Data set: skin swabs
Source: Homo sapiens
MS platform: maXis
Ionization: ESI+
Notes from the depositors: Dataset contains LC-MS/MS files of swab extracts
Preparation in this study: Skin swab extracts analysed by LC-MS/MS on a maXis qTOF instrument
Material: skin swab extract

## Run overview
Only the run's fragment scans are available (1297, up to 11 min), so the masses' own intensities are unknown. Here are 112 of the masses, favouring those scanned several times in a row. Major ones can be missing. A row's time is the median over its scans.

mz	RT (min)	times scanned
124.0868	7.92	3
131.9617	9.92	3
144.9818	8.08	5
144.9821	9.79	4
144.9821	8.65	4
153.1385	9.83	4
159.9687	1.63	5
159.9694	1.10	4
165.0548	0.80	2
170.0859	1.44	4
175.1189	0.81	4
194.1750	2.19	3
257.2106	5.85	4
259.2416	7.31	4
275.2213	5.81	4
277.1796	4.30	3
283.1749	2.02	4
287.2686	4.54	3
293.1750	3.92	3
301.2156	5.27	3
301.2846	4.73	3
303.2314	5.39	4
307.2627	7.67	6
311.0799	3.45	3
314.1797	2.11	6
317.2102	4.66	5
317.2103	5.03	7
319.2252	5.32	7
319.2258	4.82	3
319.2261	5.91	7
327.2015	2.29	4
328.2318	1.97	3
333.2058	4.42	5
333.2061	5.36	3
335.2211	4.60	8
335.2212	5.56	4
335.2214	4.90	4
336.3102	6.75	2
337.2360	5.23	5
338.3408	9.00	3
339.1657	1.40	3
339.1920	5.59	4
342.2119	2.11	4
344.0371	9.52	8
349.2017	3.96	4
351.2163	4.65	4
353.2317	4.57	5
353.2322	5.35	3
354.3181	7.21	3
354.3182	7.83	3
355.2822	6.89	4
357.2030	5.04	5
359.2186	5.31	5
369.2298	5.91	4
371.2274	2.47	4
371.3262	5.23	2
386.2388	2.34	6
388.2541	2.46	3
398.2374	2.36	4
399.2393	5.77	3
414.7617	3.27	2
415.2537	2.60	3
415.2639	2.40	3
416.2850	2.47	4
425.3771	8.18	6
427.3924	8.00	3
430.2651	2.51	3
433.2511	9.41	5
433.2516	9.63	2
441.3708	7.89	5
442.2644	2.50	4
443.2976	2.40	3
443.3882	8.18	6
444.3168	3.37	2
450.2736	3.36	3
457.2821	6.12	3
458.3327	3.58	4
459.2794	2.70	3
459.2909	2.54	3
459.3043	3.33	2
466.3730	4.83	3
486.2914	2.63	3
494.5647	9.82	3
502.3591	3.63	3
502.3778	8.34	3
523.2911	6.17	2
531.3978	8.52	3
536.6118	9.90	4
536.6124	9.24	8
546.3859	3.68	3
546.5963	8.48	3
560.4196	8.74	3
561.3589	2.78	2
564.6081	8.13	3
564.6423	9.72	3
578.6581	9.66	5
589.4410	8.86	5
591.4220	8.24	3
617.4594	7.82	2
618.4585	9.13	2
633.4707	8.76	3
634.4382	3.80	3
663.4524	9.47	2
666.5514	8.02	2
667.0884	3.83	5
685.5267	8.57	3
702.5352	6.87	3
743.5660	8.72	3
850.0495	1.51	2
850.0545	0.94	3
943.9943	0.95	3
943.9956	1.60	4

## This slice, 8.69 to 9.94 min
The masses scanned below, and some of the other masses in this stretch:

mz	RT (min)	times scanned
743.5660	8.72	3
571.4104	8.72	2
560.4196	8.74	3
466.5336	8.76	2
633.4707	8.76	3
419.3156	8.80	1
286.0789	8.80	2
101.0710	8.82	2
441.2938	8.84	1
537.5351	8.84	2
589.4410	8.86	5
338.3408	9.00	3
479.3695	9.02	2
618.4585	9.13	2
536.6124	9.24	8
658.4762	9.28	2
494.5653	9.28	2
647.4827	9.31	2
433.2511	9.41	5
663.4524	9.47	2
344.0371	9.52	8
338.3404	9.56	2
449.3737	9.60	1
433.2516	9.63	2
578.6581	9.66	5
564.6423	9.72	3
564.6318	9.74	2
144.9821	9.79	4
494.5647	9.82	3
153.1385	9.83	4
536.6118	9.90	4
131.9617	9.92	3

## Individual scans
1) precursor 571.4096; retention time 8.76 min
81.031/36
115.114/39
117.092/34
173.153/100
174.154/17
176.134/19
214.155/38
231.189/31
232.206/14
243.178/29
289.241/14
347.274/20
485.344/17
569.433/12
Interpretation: Formula: undetermined. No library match.

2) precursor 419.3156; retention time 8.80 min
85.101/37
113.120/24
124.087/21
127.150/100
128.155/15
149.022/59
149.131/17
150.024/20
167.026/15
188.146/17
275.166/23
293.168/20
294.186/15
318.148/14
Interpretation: Ion C26H43O4+, likely [M+H]+ of C26H42O4; structure open. A better scan would help confirm this.
Assigned peaks:
85.101 = C6H13+
127.150 = C9H19+
149.022 = C8H5O3+
149.131 = C11H17+
275.166 = C17H23O3+
Possible structures for C26H42O4 [M+H]+ (probability):
Diisononyl phthalate, CC(C)CCCCCCOC(=O)c1ccccc1C(=O)OCCCCCCC(C)C: 27%
other: 73%

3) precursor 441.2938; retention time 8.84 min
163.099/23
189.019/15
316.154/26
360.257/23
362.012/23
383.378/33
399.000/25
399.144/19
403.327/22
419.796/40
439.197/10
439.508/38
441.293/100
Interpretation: Tentative composition C26H42NaO4+. Another ion of the same compound would help confirm this. Much of the strong signal is not assigned to this ion.

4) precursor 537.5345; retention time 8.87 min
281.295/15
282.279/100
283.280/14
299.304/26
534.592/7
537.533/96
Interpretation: Tentatively N-[2-(hexadecanoylamino)ethyl]hexadecanamide, CCCCCCCCCCCCCCCC(=O)NCCNC(=O)CCCCCCCCCCCCCCC or a related isomer (C34H68N2O2, [M+H]+). Likely class: Fatty Acyls.
Assigned peaks:
281.295 = C18H37N2+
282.279 = C18H36NO+
299.304 = C18H39N2O+
537.533 = precursor

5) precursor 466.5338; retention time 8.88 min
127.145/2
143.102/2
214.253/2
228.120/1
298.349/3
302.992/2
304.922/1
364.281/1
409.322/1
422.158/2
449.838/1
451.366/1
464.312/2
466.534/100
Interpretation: Tentative composition C32H68N+.

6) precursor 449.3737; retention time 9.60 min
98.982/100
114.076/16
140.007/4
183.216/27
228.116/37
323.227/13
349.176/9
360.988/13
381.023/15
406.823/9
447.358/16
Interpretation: Formula candidates: C25H54O4P+ 0.09. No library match.

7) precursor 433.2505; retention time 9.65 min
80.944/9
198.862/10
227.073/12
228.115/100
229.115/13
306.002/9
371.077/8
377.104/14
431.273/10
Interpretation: Likely Dexpanthenol, CC(C)(CO)C(O)C(=O)NCCCO (C9H19NO4, [2M+Na]+). Another ion of the same compound would help confirm this.

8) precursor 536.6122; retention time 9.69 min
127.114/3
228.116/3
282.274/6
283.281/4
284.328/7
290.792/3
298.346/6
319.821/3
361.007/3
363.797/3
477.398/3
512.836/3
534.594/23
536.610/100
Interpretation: Tentative composition C37H78N+.

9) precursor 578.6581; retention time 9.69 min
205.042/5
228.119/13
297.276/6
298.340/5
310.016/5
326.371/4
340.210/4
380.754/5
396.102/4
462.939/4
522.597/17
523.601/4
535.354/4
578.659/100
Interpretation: Tentative composition C40H84N+. A better scan would help confirm this.

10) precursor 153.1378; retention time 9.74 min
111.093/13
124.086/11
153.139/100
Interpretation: Tentative composition C9H17N2+. A better scan would help confirm this.
Assigned peaks:
111.093 = C6H11N2+ (loss of C3H6)
153.139 = precursor

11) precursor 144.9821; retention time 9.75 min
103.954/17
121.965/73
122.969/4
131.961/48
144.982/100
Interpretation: Likely inorganic or metal-containing ion.

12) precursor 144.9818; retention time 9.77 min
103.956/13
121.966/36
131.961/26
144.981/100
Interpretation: Likely inorganic or metal-containing ion.

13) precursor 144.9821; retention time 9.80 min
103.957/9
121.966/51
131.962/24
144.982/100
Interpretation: Likely inorganic or metal-containing ion.

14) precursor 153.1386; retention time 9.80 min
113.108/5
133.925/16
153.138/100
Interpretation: Ion formula C9H17N2+; adduct and structure open. A better scan would help confirm this.

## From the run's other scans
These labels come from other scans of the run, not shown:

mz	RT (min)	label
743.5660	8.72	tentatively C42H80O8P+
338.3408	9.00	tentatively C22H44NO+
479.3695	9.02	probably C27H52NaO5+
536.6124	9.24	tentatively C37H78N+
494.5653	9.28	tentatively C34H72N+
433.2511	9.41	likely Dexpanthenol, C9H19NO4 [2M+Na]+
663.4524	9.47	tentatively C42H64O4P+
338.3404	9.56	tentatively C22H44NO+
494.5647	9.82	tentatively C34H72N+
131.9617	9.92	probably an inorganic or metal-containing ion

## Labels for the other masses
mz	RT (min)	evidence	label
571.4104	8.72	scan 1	unlabelled
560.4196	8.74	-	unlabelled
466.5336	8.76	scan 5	tentatively C32H68N+
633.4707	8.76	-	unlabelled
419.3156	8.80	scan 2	probably C26H42O4 [M+H]+
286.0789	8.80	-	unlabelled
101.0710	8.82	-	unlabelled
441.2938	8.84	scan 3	tentatively C26H42NaO4+ (the spectrum may be mixed)
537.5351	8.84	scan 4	tentatively N-[2-(hexadecanoylamino)ethyl]hexadecanamide or an isomer, C34H68N2O2 [M+H]+, usually a lab contaminant
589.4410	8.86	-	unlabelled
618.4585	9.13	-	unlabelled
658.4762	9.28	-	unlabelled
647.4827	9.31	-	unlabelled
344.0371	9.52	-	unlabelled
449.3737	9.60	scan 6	unlabelled
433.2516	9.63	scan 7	likely Dexpanthenol, C9H19NO4 [2M+Na]+
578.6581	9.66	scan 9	tentatively C40H84N+
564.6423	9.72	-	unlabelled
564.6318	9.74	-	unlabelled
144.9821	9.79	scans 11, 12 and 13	probably an inorganic or metal-containing ion
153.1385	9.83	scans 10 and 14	tentatively C9H17N2+
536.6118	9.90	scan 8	tentatively C37H78N+